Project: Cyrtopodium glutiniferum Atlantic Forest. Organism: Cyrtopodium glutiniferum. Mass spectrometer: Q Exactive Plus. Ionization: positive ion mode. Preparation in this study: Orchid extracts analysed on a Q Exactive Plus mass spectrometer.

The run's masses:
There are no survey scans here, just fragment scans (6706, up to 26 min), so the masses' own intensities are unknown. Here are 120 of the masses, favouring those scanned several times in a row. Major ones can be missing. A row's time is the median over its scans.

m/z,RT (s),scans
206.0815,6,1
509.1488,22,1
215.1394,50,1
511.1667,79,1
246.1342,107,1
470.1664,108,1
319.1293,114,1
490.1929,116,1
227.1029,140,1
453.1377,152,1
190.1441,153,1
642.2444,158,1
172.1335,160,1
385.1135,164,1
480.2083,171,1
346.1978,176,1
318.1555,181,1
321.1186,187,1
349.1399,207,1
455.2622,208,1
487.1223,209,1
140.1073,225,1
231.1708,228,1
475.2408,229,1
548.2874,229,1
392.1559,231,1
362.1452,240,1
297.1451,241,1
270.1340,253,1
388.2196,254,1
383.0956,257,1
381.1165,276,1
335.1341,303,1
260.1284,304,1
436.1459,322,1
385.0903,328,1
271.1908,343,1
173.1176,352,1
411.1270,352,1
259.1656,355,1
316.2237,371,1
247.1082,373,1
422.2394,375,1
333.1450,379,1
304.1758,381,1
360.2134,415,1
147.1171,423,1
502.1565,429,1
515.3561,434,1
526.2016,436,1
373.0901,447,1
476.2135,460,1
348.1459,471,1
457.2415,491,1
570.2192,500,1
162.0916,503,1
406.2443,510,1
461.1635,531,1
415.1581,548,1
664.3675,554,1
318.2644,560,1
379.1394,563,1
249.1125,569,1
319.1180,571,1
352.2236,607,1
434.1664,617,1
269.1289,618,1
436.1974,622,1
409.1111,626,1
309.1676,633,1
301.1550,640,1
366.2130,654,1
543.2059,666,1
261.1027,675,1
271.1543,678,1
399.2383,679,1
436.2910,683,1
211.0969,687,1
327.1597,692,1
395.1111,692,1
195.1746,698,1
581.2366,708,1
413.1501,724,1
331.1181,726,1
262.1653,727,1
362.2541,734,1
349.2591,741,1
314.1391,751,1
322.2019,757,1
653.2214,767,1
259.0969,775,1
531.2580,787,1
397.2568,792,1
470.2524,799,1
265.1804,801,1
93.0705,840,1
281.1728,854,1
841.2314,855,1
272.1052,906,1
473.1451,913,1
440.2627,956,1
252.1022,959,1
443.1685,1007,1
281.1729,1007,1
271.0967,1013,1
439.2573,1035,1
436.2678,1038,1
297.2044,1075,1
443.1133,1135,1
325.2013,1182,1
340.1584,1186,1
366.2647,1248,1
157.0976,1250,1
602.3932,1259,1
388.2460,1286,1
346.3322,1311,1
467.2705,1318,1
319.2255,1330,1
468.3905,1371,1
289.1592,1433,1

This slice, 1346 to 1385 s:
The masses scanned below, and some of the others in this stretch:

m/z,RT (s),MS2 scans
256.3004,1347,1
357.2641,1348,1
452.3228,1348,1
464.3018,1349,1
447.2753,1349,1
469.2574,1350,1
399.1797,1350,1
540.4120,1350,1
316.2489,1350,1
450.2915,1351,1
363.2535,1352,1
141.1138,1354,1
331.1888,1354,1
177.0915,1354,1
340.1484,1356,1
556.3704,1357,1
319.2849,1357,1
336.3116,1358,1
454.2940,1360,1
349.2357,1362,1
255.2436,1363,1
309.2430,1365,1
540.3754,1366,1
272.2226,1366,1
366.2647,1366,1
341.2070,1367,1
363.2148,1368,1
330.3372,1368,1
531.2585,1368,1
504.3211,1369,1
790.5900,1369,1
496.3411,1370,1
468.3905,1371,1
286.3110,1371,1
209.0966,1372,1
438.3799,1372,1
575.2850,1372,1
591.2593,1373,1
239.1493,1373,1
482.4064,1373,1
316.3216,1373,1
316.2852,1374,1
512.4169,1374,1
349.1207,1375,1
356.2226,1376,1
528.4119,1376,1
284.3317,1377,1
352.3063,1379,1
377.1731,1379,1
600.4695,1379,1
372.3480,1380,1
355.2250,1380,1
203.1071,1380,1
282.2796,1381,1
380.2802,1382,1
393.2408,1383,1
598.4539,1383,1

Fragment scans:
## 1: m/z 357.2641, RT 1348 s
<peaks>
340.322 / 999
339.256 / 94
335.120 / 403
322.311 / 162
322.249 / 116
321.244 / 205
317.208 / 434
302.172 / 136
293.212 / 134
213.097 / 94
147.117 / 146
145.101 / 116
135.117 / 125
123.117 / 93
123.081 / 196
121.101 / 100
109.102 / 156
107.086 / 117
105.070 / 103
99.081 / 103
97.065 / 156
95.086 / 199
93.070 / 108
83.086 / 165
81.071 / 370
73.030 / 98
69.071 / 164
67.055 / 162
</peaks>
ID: Ion C20H37O5+, likely [M+H]+ of C20H36O5; structure open. Estimated probability 0.72.
Fragment ions:
- m/z 339.256 C20H35O4+
- m/z 321.244 C20H33O3+
- m/z 293.212 C18H29O3+
- m/z 147.117 C11H15+
- m/z 135.117 C10H15+
- m/z 123.117 C9H15+
- m/z 123.081 C8H11O+
- m/z 121.101 C9H13+
- m/z 109.102 C8H13+
- m/z 107.086 C8H11+
- m/z 105.070 C8H9+
- m/z 99.081 C6H11O+
- m/z 97.065 C6H9O+
- m/z 95.086 C7H11+
- m/z 93.070 C7H9+
- m/z 83.086 C6H11+
- m/z 81.071 C6H9+
- m/z 73.030 C3H5O2+
- m/z 69.071 C5H9+
- m/z 67.055 C5H7+

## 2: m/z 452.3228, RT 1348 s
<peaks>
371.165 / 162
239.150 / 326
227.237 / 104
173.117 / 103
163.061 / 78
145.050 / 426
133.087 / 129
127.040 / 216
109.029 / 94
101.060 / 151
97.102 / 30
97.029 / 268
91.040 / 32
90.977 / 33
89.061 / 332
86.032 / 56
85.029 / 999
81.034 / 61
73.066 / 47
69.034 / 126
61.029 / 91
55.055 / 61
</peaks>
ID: Ion C22H46NO8+, likely [M+NH4]+ of C22H42O8; structure open. Estimated probability 0.98.
Chance of each structure for C22H42O8 [M+NH4]+:
- CCCCCCCCCCCCCCC(OC1OC(CO)C(O)C(O)C1O)C(=O)O (in silico) 12%
- not listed 88%
Fragment ions:
- m/z 239.150 C10H23O6+
- m/z 227.237 C15H31O+
- m/z 173.117 C9H17O3+
- m/z 163.061 C6H11O5+
- m/z 145.050 C6H9O4+
- m/z 133.087 C6H13O3+
- m/z 127.040 C6H7O3+
- m/z 109.029 C6H5O2+
- m/z 101.060 C5H9O2+
- m/z 97.029 C5H5O2+
- m/z 89.061 C4H9O2+
- m/z 85.029 C4H5O2+
- m/z 81.034 C5H5O+
- m/z 73.066 C4H9O+
- m/z 69.034 C4H5O+
- m/z 61.029 C2H5O2+
- m/z 55.055 C4H7+

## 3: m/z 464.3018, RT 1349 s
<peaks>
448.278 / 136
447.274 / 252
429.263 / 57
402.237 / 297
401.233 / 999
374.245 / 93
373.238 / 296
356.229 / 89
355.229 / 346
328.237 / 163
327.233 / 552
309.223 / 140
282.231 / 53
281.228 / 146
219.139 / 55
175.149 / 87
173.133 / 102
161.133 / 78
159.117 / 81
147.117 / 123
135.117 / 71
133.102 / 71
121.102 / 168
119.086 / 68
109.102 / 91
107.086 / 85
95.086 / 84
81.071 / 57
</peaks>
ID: Ion C26H42NO6+, likely [M+NH4]+ of C26H38O6; structure open. Estimated probability 0.99.
Fragment ions:
- m/z 401.233 C24H33O5+
- m/z 373.238 C23H33O4+
- m/z 355.229 C23H31O3+
- m/z 327.233 C22H31O2+
- m/z 281.228 C21H29+
- m/z 219.139 C14H19O2+
- m/z 175.149 C13H19+
- m/z 173.133 C13H17+
- m/z 161.133 C12H17+
- m/z 159.117 C12H15+
- m/z 147.117 C11H15+
- m/z 135.117 C10H15+
- m/z 133.102 C10H13+
- m/z 121.102 C9H13+
- m/z 119.086 C9H11+
- m/z 109.102 C8H13+
- m/z 107.086 C8H11+
- m/z 95.086 C7H11+
- m/z 81.071 C6H9+

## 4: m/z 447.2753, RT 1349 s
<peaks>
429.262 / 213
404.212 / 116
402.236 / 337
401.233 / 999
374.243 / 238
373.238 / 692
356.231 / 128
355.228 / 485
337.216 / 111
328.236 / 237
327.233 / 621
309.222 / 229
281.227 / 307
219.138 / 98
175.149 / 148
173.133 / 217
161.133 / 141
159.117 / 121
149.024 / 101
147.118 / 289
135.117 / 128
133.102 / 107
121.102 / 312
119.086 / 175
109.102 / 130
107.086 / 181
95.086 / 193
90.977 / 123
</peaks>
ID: Appears at about the same time as scan 3, and the two masses fit one molecule, C26H38O6, as [M+NH4]+ there and [M+H]+ here. The ion is then C26H39O6+.
Fragment ions:
- m/z 401.233 C24H33O5+
- m/z 373.238 C23H33O4+
- m/z 355.228 C23H31O3+
- m/z 327.233 C22H31O2+
- m/z 309.222 C22H29O+
- m/z 281.227 C21H29+
- m/z 175.149 C13H19+
- m/z 173.133 C13H17+
- m/z 161.133 C12H17+
- m/z 159.117 C12H15+
- m/z 149.024 C8H5O3+
- m/z 147.118 C11H15+
- m/z 135.117 C10H15+
- m/z 133.102 C10H13+
- m/z 121.102 C9H13+
- m/z 119.086 C9H11+
- m/z 109.102 C8H13+
- m/z 107.086 C8H11+
- m/z 95.086 C7H11+

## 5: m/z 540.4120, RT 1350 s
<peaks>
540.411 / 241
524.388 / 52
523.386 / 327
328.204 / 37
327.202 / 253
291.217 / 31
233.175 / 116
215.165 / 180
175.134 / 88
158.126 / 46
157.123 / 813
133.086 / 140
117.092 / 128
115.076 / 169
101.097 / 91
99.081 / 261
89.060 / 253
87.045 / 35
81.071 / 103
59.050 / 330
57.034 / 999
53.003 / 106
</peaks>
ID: Ion C27H58NO9+, likely [M+NH4]+ of C27H54O9; structure open. Estimated probability 0.82.
Chance of each structure for C27H54O9 [M+NH4]+:
- C=CCOCC(C)OCC(C)OCC(C)OCC(C)OCC(C)OCC(C)OCC(C)OCC(C)O (in silico) 9%
- C=CCOC(C)COC(C)COC(C)COC(C)COC(C)COC(C)COC(C)COC(C)CO (in silico) 6%
- CCC(C)(C)C(=O)OCCCOCCCOCCCOCCCOCCCOCCCOCCCO 4%
- not listed 81%
Fragment ions:
- m/z 540.411 precursor
- m/z 523.386 C27H55O9+
- m/z 233.175 C12H25O4+
- m/z 215.165 C12H23O3+
- m/z 175.134 C9H19O3+
- m/z 157.123 C9H17O2+
- m/z 133.086 C6H13O3+
- m/z 117.092 C6H13O2+
- m/z 115.076 C6H11O2+
- m/z 101.097 C6H13O+
- m/z 99.081 C6H11O+
- m/z 89.060 C4H9O2+
- m/z 81.071 C6H9+
- m/z 59.050 C3H7O+
- m/z 57.034 C3H5O+
- m/z 53.003 C3HO+

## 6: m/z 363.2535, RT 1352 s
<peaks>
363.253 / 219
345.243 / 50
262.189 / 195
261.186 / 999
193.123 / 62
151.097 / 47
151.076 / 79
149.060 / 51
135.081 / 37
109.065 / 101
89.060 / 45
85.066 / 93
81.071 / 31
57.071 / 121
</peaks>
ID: Ion formula C22H35O4+; adduct and structure open. Estimated probability 1.00.
Fragment ions:
- m/z 363.253 precursor
- m/z 345.243 C22H33O3+
- m/z 261.186 C17H25O2+
- m/z 193.123 C12H17O2+
- m/z 151.097 C6H15O4+
- m/z 151.076 C9H11O2+
- m/z 149.060 C9H9O2+
- m/z 109.065 C7H9O+
- m/z 85.066 C5H9O+
- m/z 57.071 C4H9+

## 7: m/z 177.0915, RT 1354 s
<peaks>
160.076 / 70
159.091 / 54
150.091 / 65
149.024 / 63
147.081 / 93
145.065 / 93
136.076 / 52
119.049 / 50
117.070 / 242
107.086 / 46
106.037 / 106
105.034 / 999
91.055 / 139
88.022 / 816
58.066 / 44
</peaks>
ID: Ion formula C11H13O2+; adduct and structure open. Estimated probability 0.93.
Fragment ions:
- m/z 147.081 C10H11O+
- m/z 145.065 C10H9O+
- m/z 119.049 C8H7O+
- m/z 117.070 C9H9+
- m/z 107.086 C8H11+
- m/z 105.034 C7H5O+
- m/z 91.055 C7H7+

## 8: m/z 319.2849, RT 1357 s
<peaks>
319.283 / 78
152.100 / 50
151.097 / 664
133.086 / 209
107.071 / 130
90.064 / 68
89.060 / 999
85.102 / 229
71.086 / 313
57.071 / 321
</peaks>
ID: Ion formula C18H39O4+; adduct and structure open. Estimated probability 1.00. Likely class: Organooxygen compounds.
Fragment ions:
- m/z 319.283 precursor
- m/z 151.097 C6H15O4+
- m/z 107.071 C4H11O3+
- m/z 85.102 C6H13+
- m/z 71.086 C5H11+
- m/z 57.071 C4H9+

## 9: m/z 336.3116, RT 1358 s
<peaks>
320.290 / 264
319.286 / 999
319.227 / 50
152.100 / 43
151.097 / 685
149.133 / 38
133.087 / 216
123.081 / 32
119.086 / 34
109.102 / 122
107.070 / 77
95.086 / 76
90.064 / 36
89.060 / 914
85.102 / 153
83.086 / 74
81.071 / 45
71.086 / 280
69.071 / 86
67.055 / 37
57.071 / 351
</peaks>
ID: Triethylene Glycol Monododecyl Ether, CCCCCCCCCCCCOCCOCCOCCO or a close isomer (C18H38O4, [M+NH4]+). Estimated probability 0.95. Likely class: Organooxygen compounds.
Chance of each structure for C18H38O4 [M+NH4]+:
- Triethylene Glycol Monododecyl Ether, CCCCCCCCCCCCOCCOCCOCCO 38%
- 2-[2-[2-(10-methylundecoxy)ethoxy]ethoxy]ethanol, CC(C)CCCCCCCCCOCCOCCOCCO 3%
- not listed 59%
Fragment ions:
- m/z 319.286 C18H39O4+
- m/z 151.097 C6H15O4+
- m/z 109.102 C8H13+
- m/z 107.070 C4H11O3+
- m/z 95.086 C7H11+
- m/z 85.102 C6H13+
- m/z 83.086 C6H11+
- m/z 81.071 C6H9+
- m/z 71.086 C5H11+
- m/z 69.071 C5H9+
- m/z 57.071 C4H9+

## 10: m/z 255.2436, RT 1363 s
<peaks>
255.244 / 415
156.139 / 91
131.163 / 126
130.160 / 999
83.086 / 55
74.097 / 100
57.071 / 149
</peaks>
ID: Ion C15H31N2O+, likely [M+H]+ of C15H30N2O; structure open. Estimated probability 0.96. Likely class: Organic carbonic acids and derivatives.
Chance of each structure for C15H30N2O [M+H]+:
- 1,1-dibutyl-3-cyclohexylurea, CCCCN(CCCC)C(=O)NC1CCCCC1 32%
- 3-cyclohexyl-1,1-bis(2-methylpropyl)urea, CC(C)CN(CC(C)C)C(=O)NC1CCCCC1 17%
- not listed 51%
Fragment ions:
- m/z 255.244 precursor
- m/z 156.139 C9H18NO+
- m/z 130.160 C8H20N+
- m/z 83.086 C6H11+
- m/z 74.097 C4H12N+
- m/z 57.071 C4H9+

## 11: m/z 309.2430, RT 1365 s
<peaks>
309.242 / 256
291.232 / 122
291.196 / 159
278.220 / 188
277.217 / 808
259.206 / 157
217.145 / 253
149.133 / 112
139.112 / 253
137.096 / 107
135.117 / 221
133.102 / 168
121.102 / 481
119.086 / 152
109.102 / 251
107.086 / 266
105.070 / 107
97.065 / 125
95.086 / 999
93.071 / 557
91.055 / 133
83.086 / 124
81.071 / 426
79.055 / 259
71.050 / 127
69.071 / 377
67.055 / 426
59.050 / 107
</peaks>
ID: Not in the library, but it fragments like FA 18:2;O offset by +12.0000 = +C. Ion C19H33O3+, neutral C19H32O3. The scaffold is a hypothesis.
Fragment ions:
- m/z 309.242 precursor
- m/z 291.232 C19H31O2+
- m/z 149.133 C11H17+
- m/z 139.112 C9H15O+
- m/z 137.096 C9H13O+
- m/z 135.117 C10H15+
- m/z 133.102 C10H13+
- m/z 121.102 C9H13+
- m/z 119.086 C9H11+
- m/z 109.102 C8H13+
- m/z 107.086 C8H11+
- m/z 105.070 C8H9+
- m/z 97.065 C6H9O+
- m/z 95.086 C7H11+
- m/z 93.071 C7H9+
- m/z 91.055 C7H7+
- m/z 83.086 C6H11+
- m/z 81.071 C6H9+
- m/z 79.055 C6H7+
- m/z 71.050 C4H7O+
- m/z 69.071 C5H9+
- m/z 67.055 C5H7+

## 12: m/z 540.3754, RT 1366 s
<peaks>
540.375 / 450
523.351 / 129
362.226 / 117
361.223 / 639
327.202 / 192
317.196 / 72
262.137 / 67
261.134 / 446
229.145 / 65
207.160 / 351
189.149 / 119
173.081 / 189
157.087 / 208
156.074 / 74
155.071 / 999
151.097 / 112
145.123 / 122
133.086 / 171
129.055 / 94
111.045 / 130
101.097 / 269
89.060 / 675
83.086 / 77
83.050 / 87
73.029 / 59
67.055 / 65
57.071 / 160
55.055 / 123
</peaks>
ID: Ion C26H54NO10+, likely [M+NH4]+ of C26H50O10; structure open. Estimated probability 0.97.
Chance of each structure for C26H50O10 [M+NH4]+:
- bis[2-[2-(2-butoxyethoxy)ethoxy]ethyl] hexanedioate, CCCCOCCOCCOCCOC(=O)CCCCC(=O)OCCOCCOCCOCCCC 47%
- not listed 53%
Fragment ions:
- m/z 540.375 precursor
- m/z 523.351 C26H51O10+
- m/z 261.134 C12H21O6+
- m/z 229.145 C12H21O4+
- m/z 207.160 C10H23O4+
- m/z 189.149 C10H21O3+
- m/z 173.081 C8H13O4+
- m/z 157.087 C8H13O3+
- m/z 155.071 C8H11O3+
- m/z 151.097 C6H15O4+
- m/z 145.123 C8H17O2+
- m/z 133.086 C6H13O3+
- m/z 129.055 C6H9O3+
- m/z 111.045 C6H7O2+
- m/z 101.097 C6H13O+
- m/z 89.060 C4H9O2+
- m/z 83.086 C6H11+
- m/z 83.050 C5H7O+
- m/z 73.029 C3H5O2+
- m/z 67.055 C5H7+
- m/z 57.071 C4H9+
- m/z 55.055 C4H7+

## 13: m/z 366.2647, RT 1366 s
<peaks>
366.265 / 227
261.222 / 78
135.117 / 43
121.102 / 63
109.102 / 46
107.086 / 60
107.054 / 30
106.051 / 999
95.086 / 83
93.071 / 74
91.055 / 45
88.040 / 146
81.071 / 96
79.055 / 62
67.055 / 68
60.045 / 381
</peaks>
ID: C21H35NO4, seen as [M+H]+: FA 18:3 amide of serine. Compound class: N-acyl amide.
Fragment ions:
- m/z 366.265 precursor
- m/z 135.117 C10H15+
- m/z 121.102 C9H13+
- m/z 109.102 C8H13+
- m/z 107.086 C8H11+
- m/z 106.051 C3H8NO3+
- m/z 95.086 C7H11+
- m/z 93.071 C7H9+
- m/z 91.055 C7H7+
- m/z 88.040 C3H6NO2+
- m/z 81.071 C6H9+
- m/z 79.055 C6H7+
- m/z 67.055 C5H7+
- m/z 60.045 C2H6NO+

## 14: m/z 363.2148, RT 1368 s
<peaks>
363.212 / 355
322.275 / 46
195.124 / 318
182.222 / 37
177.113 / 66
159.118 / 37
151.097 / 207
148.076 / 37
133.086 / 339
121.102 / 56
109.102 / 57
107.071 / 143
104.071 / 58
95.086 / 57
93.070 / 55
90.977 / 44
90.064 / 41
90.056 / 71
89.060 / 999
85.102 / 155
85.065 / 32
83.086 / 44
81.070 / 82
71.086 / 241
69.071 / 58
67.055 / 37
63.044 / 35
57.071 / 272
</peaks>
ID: Ion formula C19H32NaO5+; adduct and structure open. Another ion of the same compound would help confirm this. Estimated probability 0.93.
Fragment ions:
- m/z 363.212 precursor
- m/z 195.124 C8H19O5+
- m/z 151.097 C6H15O4+
- m/z 121.102 C9H13+
- m/z 109.102 C8H13+
- m/z 107.071 C4H11O3+
- m/z 95.086 C7H11+
- m/z 93.070 C7H9+
- m/z 85.102 C6H13+
- m/z 83.086 C6H11+
- m/z 81.070 C6H9+
- m/z 71.086 C5H11+
- m/z 69.071 C5H9+
- m/z 57.071 C4H9+

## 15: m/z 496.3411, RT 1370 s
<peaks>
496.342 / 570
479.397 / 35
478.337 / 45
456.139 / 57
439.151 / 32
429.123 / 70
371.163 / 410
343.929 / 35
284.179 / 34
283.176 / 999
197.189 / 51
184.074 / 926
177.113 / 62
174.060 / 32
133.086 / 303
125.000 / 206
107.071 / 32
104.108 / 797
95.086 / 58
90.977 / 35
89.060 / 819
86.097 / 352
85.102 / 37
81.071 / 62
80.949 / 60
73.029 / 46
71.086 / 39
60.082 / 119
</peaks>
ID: [M+H]+ of LPC 16:0, C24H50NO7P (rule-based lipid annotation).
Fragment ions:
- m/z 496.342 precursor
- m/z 184.074 C5H15NO4P+
- m/z 125.000 C2H6O4P+
- m/z 104.108 C5H14NO+
- m/z 95.086 C7H11+
- m/z 86.097 C5H12N+
- m/z 81.071 C6H9+
- m/z 73.029 C3H5O2+
- m/z 60.082 C3H10N+

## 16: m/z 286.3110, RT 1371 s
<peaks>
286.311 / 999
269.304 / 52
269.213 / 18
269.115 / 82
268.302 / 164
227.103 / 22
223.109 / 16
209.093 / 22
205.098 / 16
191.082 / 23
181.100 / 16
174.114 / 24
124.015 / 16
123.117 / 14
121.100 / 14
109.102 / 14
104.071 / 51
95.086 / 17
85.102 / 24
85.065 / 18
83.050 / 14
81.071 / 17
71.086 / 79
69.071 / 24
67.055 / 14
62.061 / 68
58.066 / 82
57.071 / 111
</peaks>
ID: Ion C18H40NO+, likely [M+H]+ of C18H39NO; structure open. Estimated probability 0.83.
Fragment ions:
- m/z 286.311 precursor
- m/z 268.302 C18H38N+
- m/z 123.117 C9H15+
- m/z 109.102 C8H13+
- m/z 95.086 C7H11+
- m/z 85.102 C6H13+
- m/z 85.065 C5H9O+
- m/z 81.071 C6H9+
- m/z 71.086 C5H11+
- m/z 69.071 C5H9+
- m/z 67.055 C5H7+
- m/z 62.061 C2H8NO+
- m/z 58.066 C3H8N+
- m/z 57.071 C4H9+

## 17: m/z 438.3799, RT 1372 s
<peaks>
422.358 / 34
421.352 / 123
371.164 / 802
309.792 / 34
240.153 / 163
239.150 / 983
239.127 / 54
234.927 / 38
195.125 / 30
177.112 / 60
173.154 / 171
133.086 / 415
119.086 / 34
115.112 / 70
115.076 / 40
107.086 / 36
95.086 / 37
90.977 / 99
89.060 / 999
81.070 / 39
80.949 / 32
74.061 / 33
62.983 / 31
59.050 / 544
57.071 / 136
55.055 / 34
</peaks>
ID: Ion C23H52NO6+, likely [M+NH4]+ of C23H48O6; structure open. Estimated probability 0.94. Likely class: Organooxygen compounds.
Chance of each structure for C23H48O6 [M+NH4]+:
- 2-[2-[2-[2-(2-tridecoxyethoxy)ethoxy]ethoxy]ethoxy]ethanol, CCCCCCCCCCCCCOCCOCCOCCOCCOCCO 10%
- not listed 90%
Fragment ions:
- m/z 239.150 C10H23O6+
- m/z 115.112 C7H15O+
- m/z 59.050 C3H7O+
- m/z 57.071 C4H9+

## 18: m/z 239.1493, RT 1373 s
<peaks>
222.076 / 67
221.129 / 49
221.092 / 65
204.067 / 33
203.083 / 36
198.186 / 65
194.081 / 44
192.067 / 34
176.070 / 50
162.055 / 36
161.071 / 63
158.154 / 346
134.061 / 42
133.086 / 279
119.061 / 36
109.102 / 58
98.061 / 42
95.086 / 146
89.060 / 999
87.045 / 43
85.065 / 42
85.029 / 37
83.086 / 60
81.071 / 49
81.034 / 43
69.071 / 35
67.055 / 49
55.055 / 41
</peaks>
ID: Ion C10H23O6+, likely [M+H]+ of C10H22O6; structure open. Estimated probability 0.93.
Chance of each structure for C10H22O6 [M+H]+:
- pentaethylene glycol, OCCOCCOCCOCCOCCO 43%
- not listed 57%
Fragment ions:
- m/z 133.086 C6H13O3+
- m/z 109.102 C8H13+
- m/z 95.086 C7H11+
- m/z 89.060 C4H9O2+
- m/z 87.045 C4H7O2+
- m/z 85.065 C5H9O+
- m/z 83.086 C6H11+
- m/z 81.071 C6H9+
- m/z 81.034 C5H5O+
- m/z 67.055 C5H7+
- m/z 55.055 C4H7+

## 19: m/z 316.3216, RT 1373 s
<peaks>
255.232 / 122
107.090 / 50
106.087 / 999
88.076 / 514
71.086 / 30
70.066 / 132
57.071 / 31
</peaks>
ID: Ion formula C19H42NO2+; adduct and structure open. Estimated probability 1.00.

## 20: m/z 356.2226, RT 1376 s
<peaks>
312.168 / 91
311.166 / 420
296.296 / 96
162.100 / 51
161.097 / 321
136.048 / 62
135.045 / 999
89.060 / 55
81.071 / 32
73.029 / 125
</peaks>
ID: Ion C22H30NO3+, likely [M+NH4]+ of C22H26O3; structure open. Estimated probability 0.96.
Fragment ions:
- m/z 311.166 C20H23O3+
- m/z 161.097 C11H13O+
- m/z 135.045 C8H7O2+
- m/z 73.029 C3H5O2+

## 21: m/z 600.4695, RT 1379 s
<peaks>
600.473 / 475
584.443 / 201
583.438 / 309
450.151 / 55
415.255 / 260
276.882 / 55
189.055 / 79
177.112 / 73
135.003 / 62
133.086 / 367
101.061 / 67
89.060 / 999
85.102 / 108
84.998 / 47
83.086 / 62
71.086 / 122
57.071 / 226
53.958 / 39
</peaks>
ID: [M+NH4]+ of C30H62O10; probably Polidocanol, CCCCCCCCCCCCOCCOCCOCCOCCOCCOCCOCCOCCOCCO or a near isomer. Estimated probability 0.83. Likely class: Organooxygen compounds.
Fragment ions:
- m/z 600.473 precursor
- m/z 415.255 C18H39O10+
- m/z 189.055 C11H9O3+
- m/z 177.112 C8H17O4+
- m/z 133.086 C6H13O3+
- m/z 101.061 C5H9O2+
- m/z 89.060 C4H9O2+
- m/z 85.102 C6H13+
- m/z 83.086 C6H11+
- m/z 71.086 C5H11+
- m/z 57.071 C4H9+

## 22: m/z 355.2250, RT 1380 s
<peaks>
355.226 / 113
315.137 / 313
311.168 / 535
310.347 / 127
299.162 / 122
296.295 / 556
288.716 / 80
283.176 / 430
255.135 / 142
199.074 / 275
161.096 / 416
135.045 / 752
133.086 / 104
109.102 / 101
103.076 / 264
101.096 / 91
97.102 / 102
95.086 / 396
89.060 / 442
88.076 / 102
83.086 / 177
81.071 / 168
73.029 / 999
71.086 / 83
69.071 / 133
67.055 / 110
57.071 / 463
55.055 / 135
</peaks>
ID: Ion formula probably C16H36O6P+. This spectrum alone may not be enough to confirm it. Estimated probability 0.67.
Chance of each structure for C16H35O6P [M+H]+:
- CCCCOCCOP(=O)(OCCCC)OCCOCCCC (in silico) 10%
- not listed 90%
Fragment ions:
- m/z 355.226 precursor
- m/z 199.074 C6H16O5P+
- m/z 161.096 C11H13O+
- m/z 135.045 C8H7O2+
- m/z 133.086 C6H13O3+
- m/z 109.102 C8H13+
- m/z 103.076 C5H11O2+
- m/z 101.096 C6H13O+
- m/z 97.102 C7H13+
- m/z 95.086 C7H11+
- m/z 89.060 C4H9O2+
- m/z 83.086 C6H11+
- m/z 81.071 C6H9+
- m/z 73.029 C3H5O2+
- m/z 71.086 C5H11+
- m/z 69.071 C5H9+
- m/z 67.055 C5H7+
- m/z 57.071 C4H9+
- m/z 55.055 C4H7+

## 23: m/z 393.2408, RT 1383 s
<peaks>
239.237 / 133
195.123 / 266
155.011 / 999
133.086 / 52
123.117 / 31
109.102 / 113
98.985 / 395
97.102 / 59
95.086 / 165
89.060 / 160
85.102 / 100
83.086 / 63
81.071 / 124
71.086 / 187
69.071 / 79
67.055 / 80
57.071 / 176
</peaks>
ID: Ion formula C19H38O6P+; adduct and structure open. Estimated probability 1.00. Likely class: Glycerophospholipids.
Fragment ions:
- m/z 155.011 C3H8O5P+
- m/z 133.086 C6H13O3+
- m/z 109.102 C8H13+
- m/z 98.985 H4O4P+
- m/z 97.102 C7H13+
- m/z 95.086 C7H11+
- m/z 89.060 C4H9O2+
- m/z 85.102 C6H13+
- m/z 83.086 C6H11+
- m/z 81.071 C6H9+
- m/z 71.086 C5H11+
- m/z 69.071 C5H9+
- m/z 67.055 C5H7+
- m/z 57.071 C4H9+

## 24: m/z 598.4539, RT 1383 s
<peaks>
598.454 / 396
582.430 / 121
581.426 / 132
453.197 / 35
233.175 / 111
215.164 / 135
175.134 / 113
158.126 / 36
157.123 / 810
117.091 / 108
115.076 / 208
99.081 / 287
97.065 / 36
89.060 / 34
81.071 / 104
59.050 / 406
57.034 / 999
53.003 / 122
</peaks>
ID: Ion C30H64NO10+, likely [M+NH4]+ of C30H60O10; structure open. Estimated probability 0.94.
Chance of each structure for C30H60O10 [M+NH4]+:
- C=CCOCC(C)OCC(C)OCC(C)OCC(C)OCC(C)OCC(C)OCC(C)OCC(C)OCC(C)O (in silico) 8%
- C=CCOC(C)COC(C)COC(C)COC(C)COC(C)COC(C)COC(C)COC(C)COC(C)CO (in silico) 8%
- not listed 84%
Fragment ions:
- m/z 598.454 precursor
- m/z 233.175 C12H25O4+
- m/z 215.164 C12H23O3+
- m/z 175.134 C9H19O3+
- m/z 157.123 C9H17O2+
- m/z 117.091 C6H13O2+
- m/z 115.076 C6H11O2+
- m/z 99.081 C6H11O+
- m/z 81.071 C6H9+
- m/z 59.050 C3H7O+
- m/z 57.034 C3H5O+
- m/z 53.003 C3HO+

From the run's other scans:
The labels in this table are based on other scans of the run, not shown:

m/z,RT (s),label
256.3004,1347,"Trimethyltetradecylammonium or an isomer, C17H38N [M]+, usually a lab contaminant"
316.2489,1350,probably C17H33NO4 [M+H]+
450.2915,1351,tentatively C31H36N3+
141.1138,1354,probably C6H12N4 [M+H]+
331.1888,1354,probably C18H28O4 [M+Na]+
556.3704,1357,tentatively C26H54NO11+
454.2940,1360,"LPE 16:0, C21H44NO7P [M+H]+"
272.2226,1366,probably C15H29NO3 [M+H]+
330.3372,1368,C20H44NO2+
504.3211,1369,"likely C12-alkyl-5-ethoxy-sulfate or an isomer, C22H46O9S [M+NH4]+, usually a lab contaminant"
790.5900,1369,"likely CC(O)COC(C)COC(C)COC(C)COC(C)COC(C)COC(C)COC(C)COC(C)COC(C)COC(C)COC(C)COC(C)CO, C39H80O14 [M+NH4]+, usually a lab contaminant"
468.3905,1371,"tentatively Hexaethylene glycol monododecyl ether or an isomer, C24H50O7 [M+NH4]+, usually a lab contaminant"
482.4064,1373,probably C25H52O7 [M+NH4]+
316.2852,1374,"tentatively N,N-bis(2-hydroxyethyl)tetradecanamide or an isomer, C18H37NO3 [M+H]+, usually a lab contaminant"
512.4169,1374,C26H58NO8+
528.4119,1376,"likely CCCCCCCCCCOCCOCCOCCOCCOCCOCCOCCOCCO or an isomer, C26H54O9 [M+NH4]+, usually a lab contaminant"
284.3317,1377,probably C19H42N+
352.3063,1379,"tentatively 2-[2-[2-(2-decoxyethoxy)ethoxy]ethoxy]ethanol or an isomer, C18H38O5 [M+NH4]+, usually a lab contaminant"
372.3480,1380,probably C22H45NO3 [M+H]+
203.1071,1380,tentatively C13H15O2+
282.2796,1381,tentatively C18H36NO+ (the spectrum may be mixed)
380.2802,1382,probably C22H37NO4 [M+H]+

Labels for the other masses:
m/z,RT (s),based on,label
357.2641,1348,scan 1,probably C20H36O5 [M+H]+
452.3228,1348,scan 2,probably C22H42O8 [M+NH4]+
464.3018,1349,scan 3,probably C26H38O6 [M+NH4]+
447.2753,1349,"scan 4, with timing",probably [M+H]+ of the molecule that gives 464.3018 (C26H38O6)
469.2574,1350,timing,probably [M+Na]+ of the molecule that gives 464.3018 (C26H38O6)
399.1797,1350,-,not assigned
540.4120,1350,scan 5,probably C27H54O9 [M+NH4]+
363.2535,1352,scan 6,C22H35O4+
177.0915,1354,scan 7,C11H13O2+
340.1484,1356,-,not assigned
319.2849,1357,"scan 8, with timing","probably [M+H]+ of the molecule that gives 336.3116 (Triethylene Glycol Monododecyl Ether or an isomer), usually a lab contaminant"
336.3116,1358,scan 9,"Triethylene Glycol Monododecyl Ether or an isomer, C18H38O4 [M+NH4]+, usually a lab contaminant"
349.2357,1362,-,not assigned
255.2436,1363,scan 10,probably C15H30N2O [M+H]+
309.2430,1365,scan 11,C19H33O3+
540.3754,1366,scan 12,probably C26H50O10 [M+NH4]+
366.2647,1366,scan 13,"putatively FA 18:3 amide of serine, C21H35NO4 [M+H]+"
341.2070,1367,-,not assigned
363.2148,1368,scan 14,probably C19H32NaO5+
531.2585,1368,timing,"probably [M+2Na-H]+ of the molecule that gives 504.3211 (likely C12-alkyl-5-ethoxy-sulfate or an isomer), usually a lab contaminant"
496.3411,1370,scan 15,"LPC 16:0, C24H50NO7P [M+H]+"
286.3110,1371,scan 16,probably C18H39NO [M+H]+
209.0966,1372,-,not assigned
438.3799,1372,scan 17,probably C23H48O6 [M+NH4]+
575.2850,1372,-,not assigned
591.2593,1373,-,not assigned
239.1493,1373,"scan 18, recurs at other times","probably C10H22O6 [M+H]+ (perhaps background, or a peak's tail)"
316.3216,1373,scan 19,C19H42NO2+
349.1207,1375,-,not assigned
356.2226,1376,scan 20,probably C22H26O3 [M+NH4]+
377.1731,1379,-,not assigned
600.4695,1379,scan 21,"likely Polidocanol or an isomer, C30H62O10 [M+NH4]+, usually a lab contaminant"
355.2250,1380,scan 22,tentatively C16H36O6P+
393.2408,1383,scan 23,C19H38O6P+
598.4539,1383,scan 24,probably C30H60O10 [M+NH4]+

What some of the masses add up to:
- At 1349 s, 3 masses probably come from one molecule, C26H38O6: 464.3018 [M+NH4]+, 447.2753 [M+H]+ and 469.2574 [M+Na]+.
- At 1358 s, 2 masses probably come from one molecule, Triethylene Glycol Monododecyl Ether or an isomer (C18H38O4), usually a lab contaminant: 336.3116 [M+NH4]+ and 319.2849 [M+H]+.
- At 1369 s, 2 masses probably come from one molecule, likely C12-alkyl-5-ethoxy-sulfate or an isomer (C22H46O9S), usually a lab contaminant: 504.3211 [M+NH4]+ and 531.2585 [M+2Na-H]+.